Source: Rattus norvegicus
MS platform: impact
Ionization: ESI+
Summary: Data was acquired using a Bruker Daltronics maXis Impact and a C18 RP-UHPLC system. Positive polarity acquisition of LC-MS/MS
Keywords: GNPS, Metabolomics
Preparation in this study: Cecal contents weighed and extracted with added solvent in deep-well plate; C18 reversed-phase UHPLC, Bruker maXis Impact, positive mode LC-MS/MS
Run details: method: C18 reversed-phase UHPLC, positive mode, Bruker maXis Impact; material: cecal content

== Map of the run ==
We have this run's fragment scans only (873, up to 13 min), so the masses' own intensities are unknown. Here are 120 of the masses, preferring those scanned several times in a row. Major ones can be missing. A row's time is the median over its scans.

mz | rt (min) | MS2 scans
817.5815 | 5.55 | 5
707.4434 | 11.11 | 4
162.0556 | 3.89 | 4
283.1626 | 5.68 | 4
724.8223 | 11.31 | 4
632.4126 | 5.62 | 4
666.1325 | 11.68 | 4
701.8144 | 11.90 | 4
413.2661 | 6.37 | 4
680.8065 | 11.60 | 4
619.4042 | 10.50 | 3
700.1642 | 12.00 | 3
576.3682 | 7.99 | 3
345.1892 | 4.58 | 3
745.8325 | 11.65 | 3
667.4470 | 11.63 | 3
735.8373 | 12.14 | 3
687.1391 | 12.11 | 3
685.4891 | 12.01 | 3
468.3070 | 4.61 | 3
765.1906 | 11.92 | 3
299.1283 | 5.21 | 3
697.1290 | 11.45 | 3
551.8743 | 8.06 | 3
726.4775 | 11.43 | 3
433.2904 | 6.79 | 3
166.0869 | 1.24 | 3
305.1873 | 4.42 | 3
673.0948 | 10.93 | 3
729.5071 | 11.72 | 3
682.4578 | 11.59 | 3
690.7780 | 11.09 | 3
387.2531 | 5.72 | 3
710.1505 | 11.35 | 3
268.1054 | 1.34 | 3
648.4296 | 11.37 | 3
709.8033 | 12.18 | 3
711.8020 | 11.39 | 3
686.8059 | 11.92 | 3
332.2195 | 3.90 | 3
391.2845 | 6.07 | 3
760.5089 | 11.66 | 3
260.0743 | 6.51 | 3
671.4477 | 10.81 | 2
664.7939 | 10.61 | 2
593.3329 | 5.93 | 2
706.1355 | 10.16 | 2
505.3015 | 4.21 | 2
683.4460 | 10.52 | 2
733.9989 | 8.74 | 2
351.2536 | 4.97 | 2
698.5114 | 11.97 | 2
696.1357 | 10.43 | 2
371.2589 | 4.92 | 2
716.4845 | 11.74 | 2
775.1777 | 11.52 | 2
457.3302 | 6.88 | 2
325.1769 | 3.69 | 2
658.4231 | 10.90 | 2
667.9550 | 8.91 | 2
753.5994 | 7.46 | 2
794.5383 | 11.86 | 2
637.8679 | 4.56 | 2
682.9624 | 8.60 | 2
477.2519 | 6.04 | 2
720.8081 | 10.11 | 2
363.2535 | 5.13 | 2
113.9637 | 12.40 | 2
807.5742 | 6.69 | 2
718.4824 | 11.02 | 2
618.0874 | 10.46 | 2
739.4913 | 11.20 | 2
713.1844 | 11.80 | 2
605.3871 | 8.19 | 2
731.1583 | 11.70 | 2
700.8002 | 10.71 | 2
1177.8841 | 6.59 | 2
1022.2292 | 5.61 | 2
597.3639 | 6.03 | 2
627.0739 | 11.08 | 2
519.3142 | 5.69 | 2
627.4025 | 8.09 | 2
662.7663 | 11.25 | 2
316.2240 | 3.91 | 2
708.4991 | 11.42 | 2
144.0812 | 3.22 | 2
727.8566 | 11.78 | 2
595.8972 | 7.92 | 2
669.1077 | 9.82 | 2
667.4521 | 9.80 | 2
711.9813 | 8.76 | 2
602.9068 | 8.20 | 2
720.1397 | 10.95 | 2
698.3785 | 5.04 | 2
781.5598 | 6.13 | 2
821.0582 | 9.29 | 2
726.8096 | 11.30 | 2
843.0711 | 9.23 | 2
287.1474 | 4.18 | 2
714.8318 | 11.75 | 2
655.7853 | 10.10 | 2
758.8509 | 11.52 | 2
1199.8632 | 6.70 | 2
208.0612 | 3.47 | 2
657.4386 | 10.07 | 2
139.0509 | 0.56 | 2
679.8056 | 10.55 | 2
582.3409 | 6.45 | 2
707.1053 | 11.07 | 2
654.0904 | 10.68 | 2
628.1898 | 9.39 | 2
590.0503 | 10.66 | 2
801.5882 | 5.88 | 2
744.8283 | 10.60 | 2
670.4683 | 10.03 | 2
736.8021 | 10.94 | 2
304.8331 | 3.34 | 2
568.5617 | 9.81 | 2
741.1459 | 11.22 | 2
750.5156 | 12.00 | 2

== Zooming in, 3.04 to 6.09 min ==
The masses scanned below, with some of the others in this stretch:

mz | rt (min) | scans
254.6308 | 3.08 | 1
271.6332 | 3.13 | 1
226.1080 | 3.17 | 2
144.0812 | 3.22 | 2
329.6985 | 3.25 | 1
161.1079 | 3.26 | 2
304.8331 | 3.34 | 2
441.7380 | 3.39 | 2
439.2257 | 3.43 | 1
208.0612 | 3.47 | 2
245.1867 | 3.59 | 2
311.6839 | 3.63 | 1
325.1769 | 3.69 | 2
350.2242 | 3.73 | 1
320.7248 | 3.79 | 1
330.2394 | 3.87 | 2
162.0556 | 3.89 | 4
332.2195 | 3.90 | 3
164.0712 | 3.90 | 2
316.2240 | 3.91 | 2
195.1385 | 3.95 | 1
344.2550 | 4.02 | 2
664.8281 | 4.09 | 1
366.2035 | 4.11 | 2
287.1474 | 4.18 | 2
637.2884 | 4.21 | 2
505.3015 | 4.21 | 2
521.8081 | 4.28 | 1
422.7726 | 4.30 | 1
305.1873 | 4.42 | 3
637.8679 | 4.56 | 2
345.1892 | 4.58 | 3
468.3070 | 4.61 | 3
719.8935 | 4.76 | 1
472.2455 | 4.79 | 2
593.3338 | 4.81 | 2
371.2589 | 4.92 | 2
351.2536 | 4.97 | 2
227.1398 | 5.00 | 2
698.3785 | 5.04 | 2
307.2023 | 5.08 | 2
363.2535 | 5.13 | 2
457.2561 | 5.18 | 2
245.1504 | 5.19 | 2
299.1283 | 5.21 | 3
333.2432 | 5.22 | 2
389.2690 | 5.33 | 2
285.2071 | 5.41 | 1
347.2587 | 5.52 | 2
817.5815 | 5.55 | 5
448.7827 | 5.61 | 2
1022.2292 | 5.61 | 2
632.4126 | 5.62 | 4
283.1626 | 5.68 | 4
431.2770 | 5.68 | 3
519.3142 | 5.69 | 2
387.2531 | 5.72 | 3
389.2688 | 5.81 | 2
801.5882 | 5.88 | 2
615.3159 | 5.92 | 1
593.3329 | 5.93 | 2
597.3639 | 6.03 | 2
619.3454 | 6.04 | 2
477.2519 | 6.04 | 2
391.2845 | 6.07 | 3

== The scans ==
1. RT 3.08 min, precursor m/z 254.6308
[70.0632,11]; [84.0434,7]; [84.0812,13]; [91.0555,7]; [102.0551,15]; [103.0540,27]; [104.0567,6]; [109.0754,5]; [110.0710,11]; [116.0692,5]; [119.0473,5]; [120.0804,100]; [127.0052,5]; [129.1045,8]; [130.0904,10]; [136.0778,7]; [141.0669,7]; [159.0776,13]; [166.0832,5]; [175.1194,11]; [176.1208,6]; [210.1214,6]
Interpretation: No formula scored well. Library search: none.

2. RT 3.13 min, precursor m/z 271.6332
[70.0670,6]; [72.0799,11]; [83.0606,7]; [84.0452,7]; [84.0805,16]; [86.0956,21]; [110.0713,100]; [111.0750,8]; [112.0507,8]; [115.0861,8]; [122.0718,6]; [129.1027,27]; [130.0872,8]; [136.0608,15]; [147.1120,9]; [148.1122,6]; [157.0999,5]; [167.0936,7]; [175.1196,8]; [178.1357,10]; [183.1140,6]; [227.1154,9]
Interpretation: No formula scored well. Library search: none.

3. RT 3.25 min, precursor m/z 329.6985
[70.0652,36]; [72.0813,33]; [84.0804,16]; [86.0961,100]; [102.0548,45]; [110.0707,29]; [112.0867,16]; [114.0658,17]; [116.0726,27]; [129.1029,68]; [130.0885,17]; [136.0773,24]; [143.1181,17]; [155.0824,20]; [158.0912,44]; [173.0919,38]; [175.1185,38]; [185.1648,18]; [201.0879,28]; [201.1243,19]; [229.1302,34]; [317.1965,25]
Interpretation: Fragments with one fitting formula: 102.0548 C4H8NO2+, 86.0961 C5H12N+, 84.0804 C5H10N+, 72.0813 C4H10N+, 70.0652 C4H8N+. No formula scored well. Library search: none.

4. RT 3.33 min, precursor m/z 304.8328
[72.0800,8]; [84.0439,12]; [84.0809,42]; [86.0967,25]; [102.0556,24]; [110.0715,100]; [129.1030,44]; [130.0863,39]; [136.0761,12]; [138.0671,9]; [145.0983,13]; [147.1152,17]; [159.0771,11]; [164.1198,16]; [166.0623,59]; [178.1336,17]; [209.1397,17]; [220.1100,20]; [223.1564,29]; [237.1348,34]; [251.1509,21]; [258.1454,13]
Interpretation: Fragments with one fitting formula: 102.0556 C4H8NO2+, 86.0967 C5H12N+, 84.0809 C5H10N+, 72.0800 C4H10N+. No formula scored well. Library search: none.

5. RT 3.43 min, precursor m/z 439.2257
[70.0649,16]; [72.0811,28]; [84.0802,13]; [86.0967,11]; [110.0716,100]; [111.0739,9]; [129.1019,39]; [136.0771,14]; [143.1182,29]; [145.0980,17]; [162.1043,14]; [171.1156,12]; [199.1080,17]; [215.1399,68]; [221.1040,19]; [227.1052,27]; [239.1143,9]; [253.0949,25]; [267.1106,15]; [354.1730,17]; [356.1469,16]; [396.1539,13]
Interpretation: Fragments with one fitting formula: 86.0967 C5H12N+, 84.0802 C5H10N+, 72.0811 C4H10N+, 70.0649 C4H8N+. No formula scored well. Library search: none.

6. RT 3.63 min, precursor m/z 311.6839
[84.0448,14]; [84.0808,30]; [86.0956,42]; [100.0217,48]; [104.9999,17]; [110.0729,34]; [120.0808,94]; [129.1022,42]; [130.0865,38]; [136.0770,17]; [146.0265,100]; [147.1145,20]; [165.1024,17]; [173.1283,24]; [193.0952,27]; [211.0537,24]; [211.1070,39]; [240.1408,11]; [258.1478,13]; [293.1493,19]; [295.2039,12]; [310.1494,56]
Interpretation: Fragments with one fitting formula: 86.0956 C5H12N+, 84.0808 C5H10N+, 84.0448 C4H6NO+. No formula scored well. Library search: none.

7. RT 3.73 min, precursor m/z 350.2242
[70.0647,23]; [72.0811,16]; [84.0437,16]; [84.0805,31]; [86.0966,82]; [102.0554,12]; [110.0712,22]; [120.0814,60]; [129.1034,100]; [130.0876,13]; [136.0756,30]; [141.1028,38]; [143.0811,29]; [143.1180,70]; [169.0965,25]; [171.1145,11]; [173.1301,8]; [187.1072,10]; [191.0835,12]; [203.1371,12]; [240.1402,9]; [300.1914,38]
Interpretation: Fragments with one fitting formula: 130.0876 C6H12NO2+, 129.1034 C6H13N2O+, 120.0814 C8H10N+, 102.0554 C4H8NO2+, 86.0966 C5H12N+, 84.0805 C5H10N+, 72.0811 C4H10N+, 70.0647 C4H8N+. Ranked ion formulas (unconfirmed): C22H28N3O+ 0.10. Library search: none.

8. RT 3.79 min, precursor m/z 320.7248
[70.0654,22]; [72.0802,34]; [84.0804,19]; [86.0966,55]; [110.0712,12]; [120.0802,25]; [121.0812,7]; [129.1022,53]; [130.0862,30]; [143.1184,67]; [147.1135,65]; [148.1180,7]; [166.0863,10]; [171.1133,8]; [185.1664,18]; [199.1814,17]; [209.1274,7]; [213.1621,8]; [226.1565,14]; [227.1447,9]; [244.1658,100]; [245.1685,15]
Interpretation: Fragments with one fitting formula: 86.0966 C5H12N+, 84.0804 C5H10N+, 72.0802 C4H10N+, 70.0654 C4H8N+. No formula scored well. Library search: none.

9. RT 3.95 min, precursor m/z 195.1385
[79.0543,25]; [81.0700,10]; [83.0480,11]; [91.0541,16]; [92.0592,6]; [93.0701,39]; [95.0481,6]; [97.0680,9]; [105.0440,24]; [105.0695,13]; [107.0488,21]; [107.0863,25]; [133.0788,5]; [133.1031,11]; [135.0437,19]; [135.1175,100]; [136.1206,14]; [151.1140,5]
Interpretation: The ion is C12H19O2+. A better scan would help confirm this.
Fragment ions: 135.1175 C10H15+ loss of C2H4O2 | 107.0863 C8H11+ loss of C4H8O2 | 107.0488 C7H7O+ loss of C5H12O | 105.0695 C8H9+ loss of C4H10O2 | 95.0481 C6H7O+ loss of C6H12O | 93.0701 C7H9+ loss of C5H10O2 | 91.0541 C7H7+ loss of C5H12O2 | 83.0480 C5H7O+ loss of C7H12O | 81.0700 C6H9+ loss of C6H10O2 | 79.0543 C6H7+ loss of C6H12O2

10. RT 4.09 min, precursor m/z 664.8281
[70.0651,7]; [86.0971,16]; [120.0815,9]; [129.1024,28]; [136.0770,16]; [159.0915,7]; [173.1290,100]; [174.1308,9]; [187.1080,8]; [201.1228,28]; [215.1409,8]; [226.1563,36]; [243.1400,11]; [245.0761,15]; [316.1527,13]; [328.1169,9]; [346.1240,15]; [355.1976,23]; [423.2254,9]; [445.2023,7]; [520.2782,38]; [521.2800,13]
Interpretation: Fragments with one fitting formula: 136.0770 C8H10NO+, 120.0815 C8H10N+, 86.0971 C5H12N+, 70.0651 C4H8N+. No formula scored well. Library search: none.

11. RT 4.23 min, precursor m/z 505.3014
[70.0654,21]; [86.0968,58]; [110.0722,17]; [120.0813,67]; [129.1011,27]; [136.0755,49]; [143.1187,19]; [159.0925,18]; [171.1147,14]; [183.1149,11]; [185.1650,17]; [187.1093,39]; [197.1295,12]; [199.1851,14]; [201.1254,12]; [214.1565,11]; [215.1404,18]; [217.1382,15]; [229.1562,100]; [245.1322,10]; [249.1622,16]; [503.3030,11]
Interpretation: C26H41N4O6+; most likely C26H40N4O6 as [M+H]+. No structure assigned.
Fragment ions: 249.1622 C19H21+ | 245.1322 C19H17+ | 229.1562 C11H21N2O3+ | 215.1404 C10H19N2O3+ | 197.1295 C10H17N2O2+ | 187.1093 C8H15N2O3+ | 185.1650 C10H21N2O+ | 159.0925 C10H11N2+ | 143.1187 C7H15N2O+ | 136.0755 C8H10NO+ | 129.1011 C6H13N2O+ | 120.0813 C8H10N+ | 110.0722 C5H8N3+ | 86.0968 C5H12N+ | 70.0654 C4H8N+

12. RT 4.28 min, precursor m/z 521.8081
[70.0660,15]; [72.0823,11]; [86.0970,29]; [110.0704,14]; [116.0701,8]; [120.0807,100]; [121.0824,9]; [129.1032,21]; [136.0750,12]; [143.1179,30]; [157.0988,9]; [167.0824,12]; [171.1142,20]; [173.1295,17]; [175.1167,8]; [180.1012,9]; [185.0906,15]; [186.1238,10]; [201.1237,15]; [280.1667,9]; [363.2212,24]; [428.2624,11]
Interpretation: Fragments with one fitting formula: 129.1032 C6H13N2O+, 120.0807 C8H10N+, 116.0701 C5H10NO2+, 86.0970 C5H12N+, 70.0660 C4H8N+. No formula scored well. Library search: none.

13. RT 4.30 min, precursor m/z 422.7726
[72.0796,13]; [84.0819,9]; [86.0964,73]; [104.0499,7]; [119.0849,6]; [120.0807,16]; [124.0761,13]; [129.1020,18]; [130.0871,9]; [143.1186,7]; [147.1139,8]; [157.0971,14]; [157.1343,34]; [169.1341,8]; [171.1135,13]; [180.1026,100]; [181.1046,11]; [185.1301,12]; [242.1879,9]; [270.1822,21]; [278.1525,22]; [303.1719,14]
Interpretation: Fragments with one fitting formula: 120.0807 C8H10N+, 104.0499 C7H6N+, 86.0964 C5H12N+, 84.0819 C5H10N+, 72.0796 C4H10N+. No formula scored well. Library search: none.

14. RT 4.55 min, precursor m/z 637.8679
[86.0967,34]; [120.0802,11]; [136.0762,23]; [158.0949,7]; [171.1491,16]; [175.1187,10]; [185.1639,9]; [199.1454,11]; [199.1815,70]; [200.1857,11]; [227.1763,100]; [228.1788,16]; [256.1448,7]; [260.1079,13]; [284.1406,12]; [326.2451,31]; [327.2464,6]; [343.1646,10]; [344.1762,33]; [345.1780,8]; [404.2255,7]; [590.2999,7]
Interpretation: Fragments with one fitting formula: 86.0967 C5H12N+. No formula scored well. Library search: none.

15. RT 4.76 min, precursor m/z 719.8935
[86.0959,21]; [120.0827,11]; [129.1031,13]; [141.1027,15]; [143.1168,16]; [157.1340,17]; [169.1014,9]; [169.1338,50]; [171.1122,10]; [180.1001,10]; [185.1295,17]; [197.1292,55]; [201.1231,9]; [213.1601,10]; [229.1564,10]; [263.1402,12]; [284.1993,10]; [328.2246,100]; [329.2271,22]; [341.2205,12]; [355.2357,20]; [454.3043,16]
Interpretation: Fragments with one fitting formula: 169.1014 C13H13+, 86.0959 C5H12N+. No formula scored well. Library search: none.

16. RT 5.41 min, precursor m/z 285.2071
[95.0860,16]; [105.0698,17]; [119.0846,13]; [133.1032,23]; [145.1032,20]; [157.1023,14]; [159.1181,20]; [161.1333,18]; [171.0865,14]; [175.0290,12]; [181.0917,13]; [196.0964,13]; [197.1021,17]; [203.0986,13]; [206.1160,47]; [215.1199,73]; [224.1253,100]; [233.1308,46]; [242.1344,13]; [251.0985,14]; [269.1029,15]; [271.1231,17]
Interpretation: Fragments with one fitting formula: 95.0860 C7H11+. No formula scored well. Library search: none.

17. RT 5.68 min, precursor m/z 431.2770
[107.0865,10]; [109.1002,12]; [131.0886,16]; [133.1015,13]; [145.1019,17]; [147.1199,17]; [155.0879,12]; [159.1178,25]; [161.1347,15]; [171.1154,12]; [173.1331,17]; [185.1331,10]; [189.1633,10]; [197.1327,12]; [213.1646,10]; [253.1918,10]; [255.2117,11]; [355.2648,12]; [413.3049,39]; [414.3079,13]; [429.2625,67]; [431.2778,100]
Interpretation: Tentative composition C24H40NaO5+.
Fragment ions: 431.2778 C24H40NaO5+ (precursor) | 355.2648 C24H35O2+ | 255.2117 C19H27+ | 213.1646 C16H21+ | 197.1327 C15H17+ | 189.1633 C14H21+ | 185.1331 C14H17+ | 173.1331 C13H17+ | 159.1178 C12H15+ | 145.1019 C11H13+ | 133.1015 C10H13+ | 107.0865 C8H11+

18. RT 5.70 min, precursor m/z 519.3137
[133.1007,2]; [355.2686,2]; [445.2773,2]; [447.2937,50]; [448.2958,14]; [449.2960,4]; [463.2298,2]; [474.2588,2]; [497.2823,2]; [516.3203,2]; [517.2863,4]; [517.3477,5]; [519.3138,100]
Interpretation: C24H48NaO10+; most likely C24H48O10 as [M+Na]+. No structure assigned. A better scan would help confirm this.
Fragment ions: 519.3138 C24H48NaO10+ (precursor) | 133.1007 C10H13+
Chance of each structure for C24H48O10 [M+Na]+: CC(O)COC(C)COC(C)COC(C)COC(C)COC(C)COC(C)COCCC(=O)O, p=16% | CC(O)COC(C)COC(C)COC(C)COC(C)COC(C)COC(C)COC(C)C(=O)O (in silico), p=3% | none of these, p=81%

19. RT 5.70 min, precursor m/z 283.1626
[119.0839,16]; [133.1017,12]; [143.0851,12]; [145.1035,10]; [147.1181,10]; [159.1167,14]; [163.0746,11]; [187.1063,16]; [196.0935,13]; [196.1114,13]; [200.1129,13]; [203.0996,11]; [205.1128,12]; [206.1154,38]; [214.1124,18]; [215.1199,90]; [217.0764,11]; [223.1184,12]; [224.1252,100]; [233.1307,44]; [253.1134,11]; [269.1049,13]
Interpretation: No formula scored well. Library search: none.

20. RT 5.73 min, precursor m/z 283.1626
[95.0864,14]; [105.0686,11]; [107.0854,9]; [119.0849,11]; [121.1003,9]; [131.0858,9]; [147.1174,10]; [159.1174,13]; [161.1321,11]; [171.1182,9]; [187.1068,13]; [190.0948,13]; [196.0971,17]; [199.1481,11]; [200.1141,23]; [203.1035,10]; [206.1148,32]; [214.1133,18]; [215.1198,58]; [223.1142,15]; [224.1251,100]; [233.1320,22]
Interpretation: Fragments with one fitting formula: 107.0854 C8H11+, 95.0864 C7H11+. No formula scored well. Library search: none.

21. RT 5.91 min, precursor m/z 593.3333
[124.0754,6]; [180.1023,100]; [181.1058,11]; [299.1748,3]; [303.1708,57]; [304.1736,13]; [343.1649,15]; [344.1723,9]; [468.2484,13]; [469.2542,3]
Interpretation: [M+H]+ of C33H44N4O6; best candidate, uncertain: Urobilinogen, CCC1=C(C)C(Cc2[nH]c(Cc3[nH]c(CC4NC(=O)C(C)=C4CC)c(C)c3CCC(=O)O)c(CCC(=O)O)c2C)NC1=O.
Fragment ions: 468.2484 C26H34N3O5+ loss of C7H11NO | 343.1649 C19H23N2O4+ | 303.1708 C17H23N2O3+ | 180.1023 C10H14NO2+ | 124.0754 C7H10NO+
Chance of each structure for C33H44N4O6 [M+H]+: Urobilinogen, CCC1=C(C)C(Cc2[nH]c(Cc3[nH]c(CC4NC(=O)C(C)=C4CC)c(C)c3CCC(=O)O)c(CCC(=O)O)c2C)NC1=O, p=69% | CCC1=C(C)C(Cc2[nH]c(Cc3[nH]c(CC4NC(=O)C(CC)=C4C)c(C)c3CCC(=O)O)c(CCC(=O)O)c2C)NC1=O, p=6% | none of these, p=25%

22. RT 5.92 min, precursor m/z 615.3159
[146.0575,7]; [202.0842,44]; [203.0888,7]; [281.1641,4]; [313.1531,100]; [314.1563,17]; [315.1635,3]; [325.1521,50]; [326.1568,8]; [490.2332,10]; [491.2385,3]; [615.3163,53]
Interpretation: Appears at about the same time as scan 21, and the two masses fit one molecule, C33H44N4O6, as [M+H]+ there and [M+Na]+ here. Likely Urobilinogen, CCC1=C(C)C(Cc2[nH]c(Cc3[nH]c(CC4NC(=O)C(C)=C4CC)c(C)c3CCC(=O)O)c(CCC(=O)O)c2C)NC1=O (C33H44N4O6, [M+Na]+). Likely class: Tetrapyrroles and derivatives.
Fragment ions: 615.3163 C33H44N4NaO6+ (precursor) | 202.0842 C10H13NNaO2+
Chance of each structure for C33H44N4O6 [M+Na]+: Urobilinogen, CCC1=C(C)C(Cc2[nH]c(Cc3[nH]c(CC4NC(=O)C(C)=C4CC)c(C)c3CCC(=O)O)c(CCC(=O)O)c2C)NC1=O, p=72% | CCC1=C(C)C(Cc2[nH]c(Cc3[nH]c(CC4NC(=O)C(CC)=C4C)c(C)c3CCC(=O)O)c(CCC(=O)O)c2C)NC1=O, p=8% | none of these, p=20%

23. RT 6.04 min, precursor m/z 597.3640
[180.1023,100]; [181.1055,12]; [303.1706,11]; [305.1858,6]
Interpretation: Likely Stercobilinogen, CCC1C(=O)NC(Cc2[nH]c(Cc3[nH]c(CC4NC(=O)C(C)C4CC)c(C)c3CCC(=O)O)c(CCC(=O)O)c2C)C1C (C33H48N4O6, [M+H]+). Likely class: Tetrapyrroles and derivatives.
Fragment ions: 305.1858 C17H25N2O3+ | 303.1706 C17H23N2O3+ | 180.1023 C10H14NO2+
Chance of each structure for C33H48N4O6 [M+H]+: Stercobilinogen, CCC1C(=O)NC(Cc2[nH]c(Cc3[nH]c(CC4NC(=O)C(C)C4CC)c(C)c3CCC(=O)O)c(CCC(=O)O)c2C)C1C, p=71% | none of these, p=29%

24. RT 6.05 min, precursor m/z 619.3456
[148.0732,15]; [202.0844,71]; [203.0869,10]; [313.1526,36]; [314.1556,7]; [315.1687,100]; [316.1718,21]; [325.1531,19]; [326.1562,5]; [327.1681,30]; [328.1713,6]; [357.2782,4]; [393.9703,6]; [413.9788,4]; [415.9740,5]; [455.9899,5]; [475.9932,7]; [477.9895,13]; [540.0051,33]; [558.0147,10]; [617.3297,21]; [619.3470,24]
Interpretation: Comes out with scan 23, and together they fit one molecule, C33H48N4O6, as [M+H]+ there and [M+Na]+ here. Likely Stercobilinogen, CCC1C(=O)NC(Cc2[nH]c(Cc3[nH]c(CC4NC(=O)C(C)C4CC)c(C)c3CCC(=O)O)c(CCC(=O)O)c2C)C1C (C33H48N4O6, [M+Na]+).
Fragment ions: 619.3470 C33H48N4NaO6+ (precursor) | 202.0844 C10H13NNaO2+ | 148.0732 C7H11NNaO+
Chance of each structure for C33H48N4O6 [M+Na]+: Stercobilinogen, CCC1C(=O)NC(Cc2[nH]c(Cc3[nH]c(CC4NC(=O)C(C)C4CC)c(C)c3CCC(=O)O)c(CCC(=O)O)c2C)C1C, p=70% | none of these, p=30%

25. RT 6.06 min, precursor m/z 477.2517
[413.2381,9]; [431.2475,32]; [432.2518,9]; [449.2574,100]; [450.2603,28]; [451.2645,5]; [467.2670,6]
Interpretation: Mass differences fit CO to 449.2574, CH2O2 to 431.2475. Ranked ion formulas (unconfirmed): C23H41O8S+ 0.12. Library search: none.

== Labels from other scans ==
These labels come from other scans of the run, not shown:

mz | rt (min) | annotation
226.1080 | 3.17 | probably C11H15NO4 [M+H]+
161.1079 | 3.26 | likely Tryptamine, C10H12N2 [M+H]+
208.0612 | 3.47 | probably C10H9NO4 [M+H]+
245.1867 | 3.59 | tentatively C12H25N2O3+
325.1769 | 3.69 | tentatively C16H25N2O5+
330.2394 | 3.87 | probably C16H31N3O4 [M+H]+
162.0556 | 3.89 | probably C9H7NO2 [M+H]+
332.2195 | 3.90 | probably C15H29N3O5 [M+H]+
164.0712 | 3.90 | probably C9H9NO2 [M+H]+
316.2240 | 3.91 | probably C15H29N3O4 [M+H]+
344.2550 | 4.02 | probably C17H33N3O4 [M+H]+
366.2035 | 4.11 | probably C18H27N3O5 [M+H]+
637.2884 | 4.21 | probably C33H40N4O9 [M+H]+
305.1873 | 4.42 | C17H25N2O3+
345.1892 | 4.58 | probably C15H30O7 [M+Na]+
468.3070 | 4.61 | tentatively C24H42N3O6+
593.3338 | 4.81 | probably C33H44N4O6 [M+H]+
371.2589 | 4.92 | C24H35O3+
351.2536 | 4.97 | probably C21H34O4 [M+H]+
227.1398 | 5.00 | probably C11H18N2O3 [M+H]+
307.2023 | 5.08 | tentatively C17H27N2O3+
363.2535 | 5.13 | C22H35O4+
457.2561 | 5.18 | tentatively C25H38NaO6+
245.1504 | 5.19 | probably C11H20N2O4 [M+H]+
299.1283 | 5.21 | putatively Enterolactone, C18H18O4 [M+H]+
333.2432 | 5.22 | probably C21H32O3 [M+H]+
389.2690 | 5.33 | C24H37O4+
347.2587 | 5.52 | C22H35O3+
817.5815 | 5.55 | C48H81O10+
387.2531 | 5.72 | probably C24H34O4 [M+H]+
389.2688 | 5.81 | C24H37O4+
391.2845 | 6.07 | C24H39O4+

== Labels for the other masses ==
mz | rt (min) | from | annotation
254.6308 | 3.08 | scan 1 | no label
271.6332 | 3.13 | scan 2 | no label
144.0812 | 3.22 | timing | probably [M+H-NH3]+ of the molecule that gives 161.1079 (likely Tryptamine)
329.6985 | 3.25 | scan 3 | no label
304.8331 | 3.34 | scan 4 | no label
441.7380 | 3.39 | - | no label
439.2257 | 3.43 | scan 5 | no label
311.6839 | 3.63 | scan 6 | no label
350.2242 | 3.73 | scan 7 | no label
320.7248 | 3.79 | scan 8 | no label
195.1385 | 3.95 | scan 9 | probably C12H19O2+
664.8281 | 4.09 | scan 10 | no label
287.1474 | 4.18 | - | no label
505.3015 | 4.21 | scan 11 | probably C26H40N4O6 [M+H]+
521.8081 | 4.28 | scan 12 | no label
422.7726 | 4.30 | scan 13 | no label
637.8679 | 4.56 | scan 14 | no label
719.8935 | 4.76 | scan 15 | no label
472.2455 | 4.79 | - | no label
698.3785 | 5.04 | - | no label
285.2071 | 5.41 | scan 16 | no label
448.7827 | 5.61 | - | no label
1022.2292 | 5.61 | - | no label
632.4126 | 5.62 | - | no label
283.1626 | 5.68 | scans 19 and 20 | no label
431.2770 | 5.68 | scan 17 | tentatively C24H40NaO5+
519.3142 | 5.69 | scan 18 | probably C24H48O10 [M+Na]+
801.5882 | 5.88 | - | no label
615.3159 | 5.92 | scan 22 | likely Urobilinogen, C33H44N4O6 [M+Na]+
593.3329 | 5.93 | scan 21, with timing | probably [M+H]+ of the molecule that gives 615.3159 (likely Urobilinogen)
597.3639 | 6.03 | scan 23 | likely Stercobilinogen, C33H48N4O6 [M+H]+
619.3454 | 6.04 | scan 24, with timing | probably [M+Na]+ of the molecule that gives 597.3639 (likely Stercobilinogen)
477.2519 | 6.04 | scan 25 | no label

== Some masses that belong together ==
- At 3.26 min, 2 masses probably come from one molecule, likely Tryptamine (C10H12N2): 161.1079 [M+H]+ and 144.0812 [M+H-NH3]+.
- At 5.92 min, 2 masses probably come from one molecule, likely Urobilinogen (C33H44N4O6): 615.3159 [M+Na]+ and 593.3329 [M+H]+.
- At 6.03 min, 2 masses probably come from one molecule, likely Stercobilinogen (C33H48N4O6): 597.3639 [M+H]+ and 619.3454 [M+Na]+.